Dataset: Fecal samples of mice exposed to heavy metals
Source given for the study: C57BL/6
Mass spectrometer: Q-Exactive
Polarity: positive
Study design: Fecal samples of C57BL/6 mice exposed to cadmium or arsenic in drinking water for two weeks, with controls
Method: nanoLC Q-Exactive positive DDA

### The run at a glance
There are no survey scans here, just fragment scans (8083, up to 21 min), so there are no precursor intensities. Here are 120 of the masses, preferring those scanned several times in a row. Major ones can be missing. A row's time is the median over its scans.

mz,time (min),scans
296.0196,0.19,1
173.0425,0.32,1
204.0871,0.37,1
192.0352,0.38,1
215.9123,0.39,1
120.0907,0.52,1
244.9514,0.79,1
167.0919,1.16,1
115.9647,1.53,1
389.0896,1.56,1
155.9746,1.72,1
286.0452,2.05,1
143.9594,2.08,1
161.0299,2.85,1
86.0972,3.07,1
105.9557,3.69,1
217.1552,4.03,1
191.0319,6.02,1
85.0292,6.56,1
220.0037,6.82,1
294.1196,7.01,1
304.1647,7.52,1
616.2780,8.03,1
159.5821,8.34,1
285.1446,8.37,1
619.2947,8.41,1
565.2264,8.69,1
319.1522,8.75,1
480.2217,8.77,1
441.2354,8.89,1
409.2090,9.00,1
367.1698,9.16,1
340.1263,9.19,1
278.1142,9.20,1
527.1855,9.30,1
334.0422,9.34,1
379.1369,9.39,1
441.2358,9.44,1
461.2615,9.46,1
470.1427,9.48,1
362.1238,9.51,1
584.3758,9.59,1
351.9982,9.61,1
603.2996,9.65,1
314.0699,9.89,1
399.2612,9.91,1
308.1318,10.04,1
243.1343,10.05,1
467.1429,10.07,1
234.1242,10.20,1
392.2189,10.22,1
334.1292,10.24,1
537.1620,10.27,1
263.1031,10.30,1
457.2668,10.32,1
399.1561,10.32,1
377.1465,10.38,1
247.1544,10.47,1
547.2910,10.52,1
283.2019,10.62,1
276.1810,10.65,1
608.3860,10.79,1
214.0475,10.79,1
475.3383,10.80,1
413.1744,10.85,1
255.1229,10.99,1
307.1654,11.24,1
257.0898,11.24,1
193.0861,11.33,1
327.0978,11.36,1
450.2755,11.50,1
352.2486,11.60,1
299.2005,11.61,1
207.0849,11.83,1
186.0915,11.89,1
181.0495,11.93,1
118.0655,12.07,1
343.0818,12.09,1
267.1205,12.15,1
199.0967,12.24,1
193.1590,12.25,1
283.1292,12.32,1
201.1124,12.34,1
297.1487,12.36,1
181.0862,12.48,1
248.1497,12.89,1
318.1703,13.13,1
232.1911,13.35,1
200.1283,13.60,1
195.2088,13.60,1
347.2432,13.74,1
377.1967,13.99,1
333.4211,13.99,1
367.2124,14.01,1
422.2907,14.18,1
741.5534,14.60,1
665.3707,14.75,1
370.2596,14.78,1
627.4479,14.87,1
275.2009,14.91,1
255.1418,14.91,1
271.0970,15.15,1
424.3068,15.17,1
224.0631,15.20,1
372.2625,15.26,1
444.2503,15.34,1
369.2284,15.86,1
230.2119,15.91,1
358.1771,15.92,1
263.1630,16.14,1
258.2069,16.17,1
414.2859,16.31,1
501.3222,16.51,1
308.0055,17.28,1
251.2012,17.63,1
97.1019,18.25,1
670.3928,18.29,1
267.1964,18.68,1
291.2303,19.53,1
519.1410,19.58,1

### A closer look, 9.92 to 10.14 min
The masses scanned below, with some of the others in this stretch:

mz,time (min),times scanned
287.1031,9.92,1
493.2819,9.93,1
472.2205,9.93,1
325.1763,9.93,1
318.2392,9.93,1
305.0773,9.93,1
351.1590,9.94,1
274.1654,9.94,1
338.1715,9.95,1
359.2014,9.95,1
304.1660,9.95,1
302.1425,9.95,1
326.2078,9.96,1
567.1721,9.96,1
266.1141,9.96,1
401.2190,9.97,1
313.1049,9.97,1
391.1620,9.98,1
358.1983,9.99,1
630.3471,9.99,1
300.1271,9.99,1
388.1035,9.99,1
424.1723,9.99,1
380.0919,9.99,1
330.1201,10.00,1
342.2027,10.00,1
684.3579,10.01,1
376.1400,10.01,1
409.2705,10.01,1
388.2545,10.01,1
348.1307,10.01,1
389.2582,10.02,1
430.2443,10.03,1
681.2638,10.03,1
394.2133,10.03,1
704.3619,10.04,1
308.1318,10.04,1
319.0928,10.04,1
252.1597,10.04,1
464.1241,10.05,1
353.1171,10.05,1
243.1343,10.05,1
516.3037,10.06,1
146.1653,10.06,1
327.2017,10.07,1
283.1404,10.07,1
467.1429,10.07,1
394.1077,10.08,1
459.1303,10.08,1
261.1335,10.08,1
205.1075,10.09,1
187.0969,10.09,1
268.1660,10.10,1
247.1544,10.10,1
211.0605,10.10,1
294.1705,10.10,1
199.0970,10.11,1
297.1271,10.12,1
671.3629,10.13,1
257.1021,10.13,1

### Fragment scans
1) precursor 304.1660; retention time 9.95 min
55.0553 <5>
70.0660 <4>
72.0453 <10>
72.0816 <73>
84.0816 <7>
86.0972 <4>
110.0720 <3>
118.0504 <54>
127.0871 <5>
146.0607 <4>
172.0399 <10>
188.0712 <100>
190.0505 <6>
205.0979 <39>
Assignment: Formula C16H21N3O3, ion [M+H]+. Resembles Val-trp (CC(C)C(N)C(=O)NC(Cc1c[nH]c2ccccc12)C(=O)O) but not peak for peak; possibly an isomer. (Carboxylic acids and derivatives).
Peak formulas, by exact mass:
- 55.0553: C4H7+
- 70.0660: C4H8N+
- 72.0816: C4H10N+
- 84.0816: C5H10N+
- 86.0972: C5H12N+
- 110.0720: C5H8N3+ (C11H14O3 lost)
- 127.0871: C6H11N2O+ (C10H11NO2 lost)
- 146.0607: C9H8NO+ (C7H14N2O2 lost)
- 188.0712: C11H10NO2+ (C5H12N2O lost)
- 205.0979: C11H13N2O2+ (C5H9NO lost)

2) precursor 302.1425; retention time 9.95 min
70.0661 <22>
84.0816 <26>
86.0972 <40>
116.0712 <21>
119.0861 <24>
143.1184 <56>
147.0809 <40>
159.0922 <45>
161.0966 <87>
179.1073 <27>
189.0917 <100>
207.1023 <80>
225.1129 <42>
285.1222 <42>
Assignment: Best ion formula, uncertain: C14H24NO4S+. This ion alone may not settle the call. Estimated probability 0.71.
Peak formulas, by exact mass:
- 70.0661: C4H8N+
- 84.0816: C5H10N+
- 86.0972: C5H12N+
- 116.0712: C5H10NO2+ (C9H14O2S lost)
- 119.0861: C9H11+ (C5H13NO4S lost)
- 147.0809: C10H11O+
- 161.0966: C11H13O+
- 179.1073: C11H15O2+ (C3H9NO2S lost)
- 189.0917: C12H13O2+
- 207.1023: C12H15O3+
- 225.1129: C12H17O4+ (C2H7NS lost)

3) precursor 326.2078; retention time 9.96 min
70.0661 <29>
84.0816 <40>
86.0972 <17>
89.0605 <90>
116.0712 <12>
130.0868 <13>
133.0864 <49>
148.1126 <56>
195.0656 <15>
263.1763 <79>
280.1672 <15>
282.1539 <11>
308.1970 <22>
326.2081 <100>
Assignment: Ion C16H28N3O4+, likely [M+H]+ of C16H27N3O4; structure open. A better scan would help confirm this. Estimated probability 0.82.
Peak formulas, by exact mass:
- 70.0661: C4H8N+
- 84.0816: C5H10N+
- 86.0972: C5H12N+
- 116.0712: C5H10NO2+
- 130.0868: C6H12NO2+ (C10H16N2O2 lost)
- 148.1126: C10H14N+ (C6H14N2O4 lost)
- 195.0656: C10H11O4+ (C6H17N3 lost)
- 263.1763: C15H23N2O2+ (CH5NO2 lost)
- 280.1672: C14H22N3O3+ (C2H6O lost)
- 326.2081: C16H28N3O4+ precursor
Ranked candidates for C16H27N3O4 [M+H]+:
- Pro-Ile-Pro, CCC(C)C(NC(=O)C1CCCN1)C(=O)N1CCCC1C(=O)O: 0.13
- Ile-Pro-Pro, CCC(C)C(N)C(=O)N1CCCC1C(=O)N1CCCC1C(=O)O: 0.07
- not listed: 0.80

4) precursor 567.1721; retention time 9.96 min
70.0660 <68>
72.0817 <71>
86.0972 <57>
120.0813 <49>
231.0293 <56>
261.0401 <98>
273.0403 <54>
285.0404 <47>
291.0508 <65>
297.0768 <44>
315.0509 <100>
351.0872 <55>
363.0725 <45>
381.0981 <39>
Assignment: Low-mass fragments fit 120.0813 C8H10N+, 86.0972 C5H12N+, 72.0817 C4H10N+, 70.0660 C4H8N+. Possible markers: 120.0813 (phenylalanine immonium), 86.0972 (leucine or isoleucine immonium), 70.0660 (proline immonium).

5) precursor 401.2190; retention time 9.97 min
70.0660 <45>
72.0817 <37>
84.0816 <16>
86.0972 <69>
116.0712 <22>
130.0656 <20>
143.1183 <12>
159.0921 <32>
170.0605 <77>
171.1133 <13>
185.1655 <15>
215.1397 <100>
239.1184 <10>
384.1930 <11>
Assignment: Ion C21H29N4O4+, likely [M+H]+ of C21H28N4O4; structure open. Estimated probability 1.00.
Peak formulas, by exact mass:
- 70.0660: C4H8N+
- 72.0817: C4H10N+
- 84.0816: C5H10N+
- 86.0972: C5H12N+
- 116.0712: C5H10NO2+
- 130.0656: C9H8N+
- 143.1183: C7H15N2O+
- 159.0921: C10H11N2+
- 170.0605: C11H8NO+
- 171.1133: C8H15N2O2+
- 185.1655: C10H21N2O+
- 215.1397: C10H19N2O3+ (C11H10N2O lost)
- 239.1184: C15H15N2O+ (C6H14N2O3 lost)
- 384.1930: C21H26N3O4+ (NH3 lost)
Ranked candidates for C21H28N4O4 [M+H]+:
- CC(C)C(NC(=O)C1CCCN1C(=O)C(N)Cc1c[nH]c2ccccc12)C(=O)O: 0.43
- CC(C)C(NC(=O)C(N)Cc1c[nH]c2ccccc12)C(=O)N1CCCC1C(=O)O: 0.03
- not listed: 0.54

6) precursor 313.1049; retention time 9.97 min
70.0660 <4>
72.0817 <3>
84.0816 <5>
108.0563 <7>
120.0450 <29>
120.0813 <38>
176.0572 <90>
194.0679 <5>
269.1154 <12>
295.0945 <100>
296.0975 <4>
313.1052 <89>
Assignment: Level 2: Pteroic acid | C14H12N6O3 | [M+H]+ | Nc1nc(=O)c2nc(CNc3ccc(C(=O)O)cc3)cnc2[nH]1. Belongs to Organoheterocyclic compounds > Pteridines and derivatives.
Peak formulas, by exact mass:
- 108.0563: C5H6N3+
- 120.0450: C7H6NO+ (C7H7N5O2 lost)
- 176.0572: C7H6N5O+ (piece *Cc1cnc2[nH]c(N)nc(=O)c2n1)
- 194.0679: C7H8N5O2+ (C7H5NO lost)
- 269.1154: C13H13N6O+ (CO2 lost)
- 295.0945: C14H11N6O2+ (H2O lost)
- 313.1052: C14H13N6O3+ precursor

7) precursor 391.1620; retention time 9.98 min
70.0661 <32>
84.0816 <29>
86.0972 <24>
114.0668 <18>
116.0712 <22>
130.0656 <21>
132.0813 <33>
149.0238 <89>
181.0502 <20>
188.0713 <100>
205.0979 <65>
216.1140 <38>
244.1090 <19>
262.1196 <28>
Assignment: Ion C18H23N4O6+, likely [M+H]+ of C18H22N4O6; structure open. Estimated probability 1.00.
Peak formulas, by exact mass:
- 70.0661: C4H8N+
- 84.0816: C5H10N+
- 86.0972: C5H12N+
- 114.0668: C4H8N3O+
- 116.0712: C5H10NO2+
- 130.0656: C9H8N+
- 132.0813: C9H10N+
- 149.0238: C8H5O3+
- 181.0502: C9H9O4+
- 188.0713: C11H10NO2+
- 205.0979: C11H13N2O2+ (C7H10N2O4 lost)
- 216.1140: C12H14N3O+ (C6H9NO5 lost)
- 244.1090: C13H14N3O2+ (C5H9NO4 lost)
- 262.1196: C13H16N3O3+ (C5H7NO3 lost)
Ranked candidates for C18H22N4O6 [M+H]+:
- NC(CCC(=O)NCC(=O)NC(Cc1c[nH]c2ccccc12)C(=O)O)C(=O)O (in silico): 0.09
- NC(CCC(=O)O)C(=O)NCC(=O)NC(Cc1c[nH]c2ccccc12)C(=O)O: 0.06
- NCC(=O)NC(Cc1c[nH]c2ccccc12)C(=O)NC(CCC(=O)O)C(=O)O: 0.04
- NCC(=O)NC(CCC(=O)O)C(=O)NC(Cc1c[nH]c2ccccc12)C(=O)O: 0.03
- not listed: 0.78

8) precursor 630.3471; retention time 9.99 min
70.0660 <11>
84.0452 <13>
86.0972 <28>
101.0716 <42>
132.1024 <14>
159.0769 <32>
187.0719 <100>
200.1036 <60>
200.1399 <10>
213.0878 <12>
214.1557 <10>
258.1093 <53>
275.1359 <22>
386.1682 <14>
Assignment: Ion C27H48N7O10+, likely [M+H]+ of C27H47N7O10; structure open. Estimated probability 0.97. Class: Carboxylic acids and derivatives.
Peak formulas, by exact mass:
- 70.0660: C4H8N+
- 84.0452: C4H6NO+
- 86.0972: C5H12N+
- 101.0716: C4H9N2O+
- 132.1024: C6H14NO2+
- 159.0769: C6H11N2O3+
- 187.0719: C7H11N2O4+
- 200.1036: C8H14N3O3+
- 200.1399: C9H18N3O2+
- 213.0878: C9H13N2O4+
- 214.1557: C10H20N3O2+
- 258.1093: C10H16N3O5+
- 275.1359: C10H19N4O5+
- 386.1682: C15H24N5O7+

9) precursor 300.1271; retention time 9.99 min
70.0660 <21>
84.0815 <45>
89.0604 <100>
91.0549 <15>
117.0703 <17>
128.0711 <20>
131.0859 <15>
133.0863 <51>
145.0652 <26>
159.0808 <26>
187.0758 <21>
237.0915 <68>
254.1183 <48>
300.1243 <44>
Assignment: Best ion formula, uncertain: C14H22NO4S+. Estimated probability 0.78.
Peak formulas, by exact mass:
- 70.0660: C4H8N+
- 84.0815: C5H10N+
- 91.0549: C7H7+
- 117.0703: C9H9+ (C5H13NO4S lost)
- 128.0711: C6H10NO2+ (C8H12O2S lost)
- 131.0859: C10H11+ (C4H11NO4S lost)
- 145.0652: C10H9O+
- 159.0808: C11H11O+
- 187.0758: C12H11O2+

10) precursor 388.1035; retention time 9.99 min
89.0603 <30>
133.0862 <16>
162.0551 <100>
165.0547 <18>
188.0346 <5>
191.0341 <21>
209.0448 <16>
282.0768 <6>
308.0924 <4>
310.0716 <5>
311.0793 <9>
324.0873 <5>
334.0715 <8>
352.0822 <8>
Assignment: Ion C19H18NO8+, likely [M+H]+ of C19H17NO8; structure open. Estimated probability 0.90.
Peak formulas, by exact mass:
- 89.0603: C4H9O2+
- 162.0551: C9H8NO2+
- 165.0547: C9H9O3+
- 188.0346: C10H6NO3+
- 191.0341: C10H7O4+ (C9H11NO4 lost)
- 209.0448: C10H9O5+ (C9H9NO3 lost)
- 282.0768: C16H12NO4+ (C3H6O4 lost)
- 308.0924: C18H14NO4+ (CH4O4 lost)
- 310.0716: C17H12NO5+ (C2H6O3 lost)
- 324.0873: C18H14NO5+ (CH2O2 + H2O lost)
- 334.0715: C19H12NO5+ (3 H2O lost)
- 352.0822: C19H14NO6+ (2 H2O lost)

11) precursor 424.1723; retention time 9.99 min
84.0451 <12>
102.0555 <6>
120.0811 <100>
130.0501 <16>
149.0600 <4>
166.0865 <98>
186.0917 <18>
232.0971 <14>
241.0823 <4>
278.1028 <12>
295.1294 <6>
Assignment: Ion C19H26N3O8+, likely [M+H]+ of C19H25N3O8; structure open. Estimated probability 1.00.
Peak formulas, by exact mass:
- 84.0451: C4H6NO+
- 102.0555: C4H8NO2+
- 120.0811: C8H10N+
- 130.0501: C5H8NO3+
- 149.0600: C9H9O2+
- 166.0865: C9H12NO2+
- 186.0917: C12H12NO+
- 232.0971: C13H14NO3+ (C6H12N2O5 lost)
- 241.0823: C10H13N2O5+ (C9H13NO3 lost)
- 278.1028: C14H16NO5+ (C5H10N2O3 lost)
- 295.1294: C14H19N2O5+ (C5H7NO3 lost)
Ranked candidates for C19H25N3O8 [M+H]+:
- NC(CCC(=O)NC(CCC(=O)NC(Cc1ccccc1)C(=O)O)C(=O)O)C(=O)O (in silico): 0.17
- NC(CCC(=O)NC(CCC(=O)O)C(=O)NC(Cc1ccccc1)C(=O)O)C(=O)O (in silico): 0.03
- not listed: 0.80

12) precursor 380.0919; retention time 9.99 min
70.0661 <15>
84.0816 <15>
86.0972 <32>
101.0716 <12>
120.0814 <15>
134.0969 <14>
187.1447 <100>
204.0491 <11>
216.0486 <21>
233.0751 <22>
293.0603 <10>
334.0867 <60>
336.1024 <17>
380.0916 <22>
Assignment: Neutral losses: CO2 to 336.1024, CH2O2 to 334.0867. Low-mass fragments fit 134.0969 C9H12N+, 120.0814 C8H10N+, 101.0716 C4H9N2O+, 86.0972 C5H12N+, 84.0816 C5H10N+, 70.0661 C4H8N+. Possible markers: 120.0814 (phenylalanine immonium), 86.0972 (leucine or isoleucine immonium).

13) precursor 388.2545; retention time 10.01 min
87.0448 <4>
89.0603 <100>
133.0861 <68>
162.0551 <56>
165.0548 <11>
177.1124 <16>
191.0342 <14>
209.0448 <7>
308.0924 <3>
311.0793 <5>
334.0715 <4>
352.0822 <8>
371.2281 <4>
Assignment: Composition C16H38NO9+; not identified further. Estimated probability 0.99. Class: Organooxygen compounds.
Peak formulas, by exact mass:
- 89.0603: C4H9O2+
- 133.0861: C6H13O3+
- 162.0551: C9H8NO2+
- 165.0548: C9H9O3+
- 177.1124: C8H17O4+
- 371.2281: C16H35O9+ (NH3 lost)

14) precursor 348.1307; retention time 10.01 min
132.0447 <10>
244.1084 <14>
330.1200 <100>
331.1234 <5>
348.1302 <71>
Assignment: Appears at about the same time as scan 1, and together they fit one molecule, C16H21N3O3, as [M+H]+ there and [M+2Na-H]+ here. From this scan alone: Neutral losses: H2O to 330.1200.

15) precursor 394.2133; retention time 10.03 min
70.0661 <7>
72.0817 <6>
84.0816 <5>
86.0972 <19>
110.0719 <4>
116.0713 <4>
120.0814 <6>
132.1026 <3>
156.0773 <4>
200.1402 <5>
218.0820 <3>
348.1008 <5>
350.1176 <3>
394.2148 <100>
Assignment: Formula candidates: C23H28N3O3+, score 0.65. Top candidate: [M+H]+ of C23H27N3O3. If C23H28N3O3+: peaks explained: 218.0820 C12H12NO3+, 200.1402 C9H18N3O2+, 156.0773 C6H10N3O2+, 132.1026 C6H14NO2+, 120.0814 C8H10N+, 116.0713 C5H10NO2+, 110.0719 C5H8N3+, 86.0972 C5H12N+, 84.0816 C5H10N+, 72.0817 C4H10N+, 70.0661 C4H8N+.

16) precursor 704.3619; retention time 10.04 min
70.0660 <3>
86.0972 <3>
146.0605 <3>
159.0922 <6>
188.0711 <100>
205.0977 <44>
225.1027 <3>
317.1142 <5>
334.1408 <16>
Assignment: Formula candidates: C32H54N3O14+, score 0.38. Low-mass fragments fit 159.0922 C10H11N2+.

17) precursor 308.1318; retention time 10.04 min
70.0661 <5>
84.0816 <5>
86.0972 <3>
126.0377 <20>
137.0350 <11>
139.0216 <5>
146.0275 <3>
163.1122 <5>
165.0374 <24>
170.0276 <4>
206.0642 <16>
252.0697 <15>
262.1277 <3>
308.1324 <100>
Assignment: Formula only (level 4): C16H21NO3S, [M+H]+.
Peak formulas, by exact mass:
- 70.0661: C4H8N+
- 84.0816: C5H10N+
- 86.0972: C5H12N+
- 126.0377: C6H8NS+ (C10H14O3 lost)
- 139.0216: C7H7OS+ (C9H15NO2 lost)
- 146.0275: C5H8NO2S+ (C11H14O lost)
- 163.1122: C11H15O+ (C5H7NO2S lost)
- 165.0374: C9H9OS+ (C7H13NO2 lost)
- 170.0276: C7H8NO2S+ (C9H14O lost)
- 206.0642: C11H12NOS+ (C5H10O2 lost)
- 252.0697: C12H14NO3S+ (C4H8 lost)
- 262.1277: C15H20NOS+ (CH2O2 lost)
- 308.1324: C16H22NO3S+ precursor

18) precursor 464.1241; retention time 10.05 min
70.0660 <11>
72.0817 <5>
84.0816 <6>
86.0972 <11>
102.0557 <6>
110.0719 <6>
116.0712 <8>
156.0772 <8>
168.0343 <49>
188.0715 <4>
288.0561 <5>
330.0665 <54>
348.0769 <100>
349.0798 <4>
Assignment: Formula candidates: C19H22N5O7S+, score 0.27. Low-mass fragments fit 156.0772 C6H10N3O2+, 116.0712 C5H10NO2+, 110.0719 C5H8N3+, 102.0557 C4H8NO2+, 86.0972 C5H12N+, 84.0816 C5H10N+, 72.0817 C4H10N+, 70.0660 C4H8N+.

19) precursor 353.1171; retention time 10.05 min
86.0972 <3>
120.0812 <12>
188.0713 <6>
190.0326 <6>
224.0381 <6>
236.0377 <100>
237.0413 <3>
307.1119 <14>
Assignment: Best ion formula, uncertain: C16H21N2O5S+.

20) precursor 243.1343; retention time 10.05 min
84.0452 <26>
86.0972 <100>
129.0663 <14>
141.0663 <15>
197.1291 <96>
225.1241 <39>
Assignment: Ion C11H19N2O4+, likely [M+H]+ of C11H18N2O4; structure open. Estimated probability 0.84. Class: Carboxylic acids and derivatives.
Peak formulas, by exact mass:
- 84.0452: C4H6NO+ (C7H13NO3 lost)
- 86.0972: C5H12N+ (C6H7NO4 lost)
- 129.0663: C5H9N2O2+ (C6H10O2 lost)
- 141.0663: C6H9N2O2+ (C5H10O2 lost)
- 197.1291: C10H17N2O2+ (CH2O2 lost)
- 225.1241: C11H17N2O3+ (H2O lost)
Ranked candidates for C11H18N2O4 [M+H]+:
- 3-(5-butan-2-yl-3,6-dioxopiperazin-2-yl)propanoic acid, CCC(C)C1NC(=O)C(CCC(=O)O)NC1=O: 0.07
- PyroglutamylIsoleucine, CCC(C)C(NC(=O)C1CCC(=O)N1)C(=O)O: 0.06
- Pyroglutamylleucine, CC(C)CC(NC(=O)C1CCC(=O)N1)C(=O)O: 0.05
- not listed: 0.82

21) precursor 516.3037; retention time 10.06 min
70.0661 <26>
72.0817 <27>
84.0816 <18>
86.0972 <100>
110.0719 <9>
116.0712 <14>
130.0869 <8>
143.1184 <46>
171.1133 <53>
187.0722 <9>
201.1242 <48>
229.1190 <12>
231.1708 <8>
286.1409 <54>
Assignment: Ion C23H42N5O8+, likely [M+H]+ of C23H41N5O8; structure open. Estimated probability 0.99.
Peak formulas, by exact mass:
- 70.0661: C4H8N+
- 72.0817: C4H10N+
- 84.0816: C5H10N+
- 86.0972: C5H12N+
- 110.0719: C5H8N3+
- 116.0712: C5H10NO2+
- 130.0869: C6H12NO2+
- 143.1184: C7H15N2O+
- 171.1133: C8H15N2O2+
- 187.0722: C7H11N2O4+
- 201.1242: C9H17N2O3+
- 229.1190: C10H17N2O4+
- 231.1708: C11H23N2O3+
- 286.1409: C12H20N3O5+

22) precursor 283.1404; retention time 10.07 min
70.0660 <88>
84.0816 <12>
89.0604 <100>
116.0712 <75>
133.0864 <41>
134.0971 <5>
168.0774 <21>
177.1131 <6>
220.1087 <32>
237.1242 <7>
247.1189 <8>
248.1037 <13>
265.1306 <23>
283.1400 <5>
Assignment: Composition C12H19N4O4+; not identified further. Estimated probability 0.93. Class: Carboxylic acids and derivatives.
Peak formulas, by exact mass:
- 70.0660: C4H8N+
- 84.0816: C5H10N+ (C7H9N3O4 lost)
- 89.0604: C4H9O2+ (C8H10N4O2 lost)
- 116.0712: C5H10NO2+ (C7H9N3O2 lost)
- 133.0864: C6H13O3+ (C6H6N4O lost)
- 134.0971: C9H12N+ (C3H7N3O4 lost)
- 168.0774: C7H10N3O2+ (C5H9NO2 lost)
- 177.1131: C8H17O4+ (C4H2N4 lost)
- 220.1087: C11H14N3O2+ (CH5NO2 lost)
- 248.1037: C12H14N3O3+ (H2O + NH3 lost)
- 265.1306: C12H17N4O3+ (H2O lost)
- 283.1400: C12H19N4O4+ precursor

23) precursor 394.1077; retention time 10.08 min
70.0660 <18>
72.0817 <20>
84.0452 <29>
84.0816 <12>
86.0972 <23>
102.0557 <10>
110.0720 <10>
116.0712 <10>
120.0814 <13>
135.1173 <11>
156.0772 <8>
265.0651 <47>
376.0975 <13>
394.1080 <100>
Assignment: Best ion formula, uncertain: C17H20N3O6S+. Estimated probability 0.56.
Peak formulas, by exact mass:
- 70.0660: C4H8N+
- 72.0817: C4H10N+
- 84.0452: C4H6NO+
- 84.0816: C5H10N+
- 86.0972: C5H12N+
- 102.0557: C4H8NO2+
- 110.0720: C5H8N3+
- 116.0712: C5H10NO2+
- 120.0814: C8H10N+
- 135.1173: C10H15+
- 156.0772: C6H10N3O2+
- 265.0651: C12H13N2O3S+ (C5H7NO3 lost)
- 376.0975: C17H18N3O5S+ (H2O lost)
- 394.1080: C17H20N3O6S+ precursor

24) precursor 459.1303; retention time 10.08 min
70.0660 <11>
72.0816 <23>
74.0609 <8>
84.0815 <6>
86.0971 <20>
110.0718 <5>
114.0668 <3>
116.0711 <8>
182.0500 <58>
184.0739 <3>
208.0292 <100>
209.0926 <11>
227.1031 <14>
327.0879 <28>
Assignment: Ion C16H23N6O8S+, likely [M+H]+ of C16H22N6O8S; structure open. Estimated probability 0.95.
Peak formulas, by exact mass:
- 70.0660: C4H8N+
- 72.0816: C4H10N+
- 74.0609: C3H8NO+
- 84.0815: C5H10N+
- 86.0971: C5H12N+
- 110.0718: C5H8N3+
- 116.0711: C5H10NO2+
- 209.0926: C10H13N2O3+
- 227.1031: C10H15N2O4+
Ranked candidates for C16H22N6O8S [M+H]+:
- CSc1nc(NC(=O)NC(C(=O)O)C(C)O)c2ncn(C3OC(CO)C(O)C3O)c2n1: 0.44
- CSc1nc(N(C(N)=O)C(C(=O)O)C(C)O)c2ncn(C3OC(CO)C(O)C3O)c2n1: 0.04
- not listed: 0.52

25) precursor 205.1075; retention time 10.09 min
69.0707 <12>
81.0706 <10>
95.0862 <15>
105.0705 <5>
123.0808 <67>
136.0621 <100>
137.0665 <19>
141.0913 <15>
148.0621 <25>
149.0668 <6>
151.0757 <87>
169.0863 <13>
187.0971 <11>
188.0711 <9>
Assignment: Ion C9H17O5+, likely [M+H]+ of C9H16O5; structure open. Estimated probability 0.98.
Peak formulas, by exact mass:
- 69.0707: C5H9+ (C4H8O5 lost)
- 81.0706: C6H9+ (C3H8O5 lost)
- 95.0862: C7H11+ (C2H6O5 lost)
- 105.0705: C8H9+
- 123.0808: C8H11O+
- 141.0913: C8H13O2+ (CH2O2 + H2O lost)
- 151.0757: C9H11O2+ (3 H2O lost)
- 169.0863: C9H13O3+ (2 H2O lost)
- 187.0971: C9H15O4+ (H2O lost)

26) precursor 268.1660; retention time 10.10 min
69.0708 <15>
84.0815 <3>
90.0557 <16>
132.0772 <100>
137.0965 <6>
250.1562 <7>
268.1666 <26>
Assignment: Ion C13H22N3O3+, likely [M+H]+ of C13H21N3O3; structure open. Estimated probability 0.75. Class: Carboxylic acids and derivatives.
Peak formulas, by exact mass:
- 69.0708: C5H9+ (C8H13N3O3 lost)
- 90.0557: C3H8NO2+ (C10H14N2O lost)
- 132.0772: C4H10N3O2+ (C9H12O lost)
- 137.0965: C9H13O+ (C4H9N3O2 lost)
- 250.1562: C13H20N3O2+ (H2O lost)
- 268.1666: C13H22N3O3+ precursor

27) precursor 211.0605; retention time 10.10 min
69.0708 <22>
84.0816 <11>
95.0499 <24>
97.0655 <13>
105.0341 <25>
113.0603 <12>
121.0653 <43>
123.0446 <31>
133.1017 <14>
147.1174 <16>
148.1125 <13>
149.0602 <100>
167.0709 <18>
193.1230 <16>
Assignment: The ion is best explained as C10H11O5+.
Peak formulas, by exact mass:
- 95.0499: C6H7O+ (C4H4O4 lost)
- 97.0655: C6H9O+ (C4H2O4 lost)
- 105.0341: C7H5O+ (C3H6O4 lost)
- 113.0603: C6H9O2+ (C4H2O3 lost)
- 121.0653: C8H9O+ (C2H2O4 lost)
- 123.0446: C7H7O2+ (C3H4O3 lost)
- 149.0602: C9H9O2+ (CH2O3 lost)
- 167.0709: C9H11O3+ (CO2 lost)

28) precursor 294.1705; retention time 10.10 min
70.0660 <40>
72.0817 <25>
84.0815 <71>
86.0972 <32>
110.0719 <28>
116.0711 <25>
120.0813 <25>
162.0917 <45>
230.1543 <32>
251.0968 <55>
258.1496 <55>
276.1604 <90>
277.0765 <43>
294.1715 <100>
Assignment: Composition C16H24NO4+; not identified further. Estimated probability 1.00.
Peak formulas, by exact mass:
- 70.0660: C4H8N+
- 72.0817: C4H10N+
- 84.0815: C5H10N+
- 86.0972: C5H12N+
- 116.0711: C5H10NO2+ (C11H14O2 lost)
- 120.0813: C8H10N+ (C8H14O4 lost)
- 162.0917: C10H12NO+ (C6H12O3 lost)
- 230.1543: C15H20NO+ (CH2O2 + H2O lost)
- 258.1496: C16H20NO2+ (2 H2O lost)
- 276.1604: C16H22NO3+ (H2O lost)
- 294.1715: C16H24NO4+ precursor

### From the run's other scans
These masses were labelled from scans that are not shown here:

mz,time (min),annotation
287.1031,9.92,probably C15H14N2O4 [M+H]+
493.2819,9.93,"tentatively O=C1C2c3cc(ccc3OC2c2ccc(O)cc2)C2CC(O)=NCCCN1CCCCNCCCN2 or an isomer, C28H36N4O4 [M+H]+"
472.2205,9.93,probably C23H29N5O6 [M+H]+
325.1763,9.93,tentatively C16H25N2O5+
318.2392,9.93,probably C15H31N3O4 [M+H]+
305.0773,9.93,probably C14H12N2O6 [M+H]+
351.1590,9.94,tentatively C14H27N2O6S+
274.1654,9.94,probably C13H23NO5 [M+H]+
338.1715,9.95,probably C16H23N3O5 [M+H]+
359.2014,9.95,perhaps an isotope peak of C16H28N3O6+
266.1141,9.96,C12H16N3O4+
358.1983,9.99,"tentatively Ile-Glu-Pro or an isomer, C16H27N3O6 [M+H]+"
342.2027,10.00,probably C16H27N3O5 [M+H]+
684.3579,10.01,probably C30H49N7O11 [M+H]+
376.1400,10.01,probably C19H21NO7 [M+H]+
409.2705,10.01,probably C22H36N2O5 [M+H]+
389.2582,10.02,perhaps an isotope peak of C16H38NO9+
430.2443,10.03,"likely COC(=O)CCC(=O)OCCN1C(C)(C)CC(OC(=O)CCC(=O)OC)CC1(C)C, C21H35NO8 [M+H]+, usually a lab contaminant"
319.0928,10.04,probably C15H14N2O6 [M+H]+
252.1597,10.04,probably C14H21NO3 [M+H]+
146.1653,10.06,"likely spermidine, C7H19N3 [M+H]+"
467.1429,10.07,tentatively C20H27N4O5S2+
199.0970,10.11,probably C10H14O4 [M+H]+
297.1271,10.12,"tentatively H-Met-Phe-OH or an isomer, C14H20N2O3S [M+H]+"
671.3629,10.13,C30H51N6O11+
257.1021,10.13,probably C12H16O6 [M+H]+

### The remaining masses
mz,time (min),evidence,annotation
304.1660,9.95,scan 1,"tentatively Val-trp or an isomer, C16H21N3O3 [M+H]+"
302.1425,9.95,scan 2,tentatively C14H24NO4S+
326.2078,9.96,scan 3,probably C16H27N3O4 [M+H]+
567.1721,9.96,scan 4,unknown
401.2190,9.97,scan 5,probably C21H28N4O4 [M+H]+
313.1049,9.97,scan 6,"putatively Pteroic acid, C14H12N6O3 [M+H]+"
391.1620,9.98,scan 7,probably C18H22N4O6 [M+H]+
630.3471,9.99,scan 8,probably C27H47N7O10 [M+H]+
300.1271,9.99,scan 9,tentatively C14H22NO4S+
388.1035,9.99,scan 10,probably C19H17NO8 [M+H]+
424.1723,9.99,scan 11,probably C19H25N3O8 [M+H]+
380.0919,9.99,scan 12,unknown
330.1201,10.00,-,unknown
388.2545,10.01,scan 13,C16H38NO9+
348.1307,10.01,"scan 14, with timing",probably [M+2Na-H]+ of the molecule that gives 304.1660 (tentatively Val-trp or an isomer)
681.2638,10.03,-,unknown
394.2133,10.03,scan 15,unknown
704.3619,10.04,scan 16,unknown
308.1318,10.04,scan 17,probably C16H21NO3S [M+H]+
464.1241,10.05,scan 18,unknown
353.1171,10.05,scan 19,tentatively C16H21N2O5S+
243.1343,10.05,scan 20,probably C11H18N2O4 [M+H]+
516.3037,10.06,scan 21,probably C23H41N5O8 [M+H]+
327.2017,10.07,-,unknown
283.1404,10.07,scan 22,C12H19N4O4+
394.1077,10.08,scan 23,tentatively C17H20N3O6S+
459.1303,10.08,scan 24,probably C16H22N6O8S [M+H]+
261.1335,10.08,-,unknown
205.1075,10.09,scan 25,probably C9H16O5 [M+H]+
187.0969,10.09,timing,probably [M+H-H2O]+ of the molecule that gives 205.1075 (C9H16O5)
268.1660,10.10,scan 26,probably C13H21N3O3 [M+H]+
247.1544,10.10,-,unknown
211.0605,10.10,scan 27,C10H11O5+
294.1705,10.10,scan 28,C16H24NO4+

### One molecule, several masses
- At 9.95 min, 2 masses probably come from one molecule, tentatively Val-trp or an isomer (C16H21N3O3): 304.1660 [M+H]+ and 348.1307 [M+2Na-H]+.
- At 10.09 min, 2 masses probably come from one molecule, C9H16O5: 205.1075 [M+H]+ and 187.0969 [M+H-H2O]+.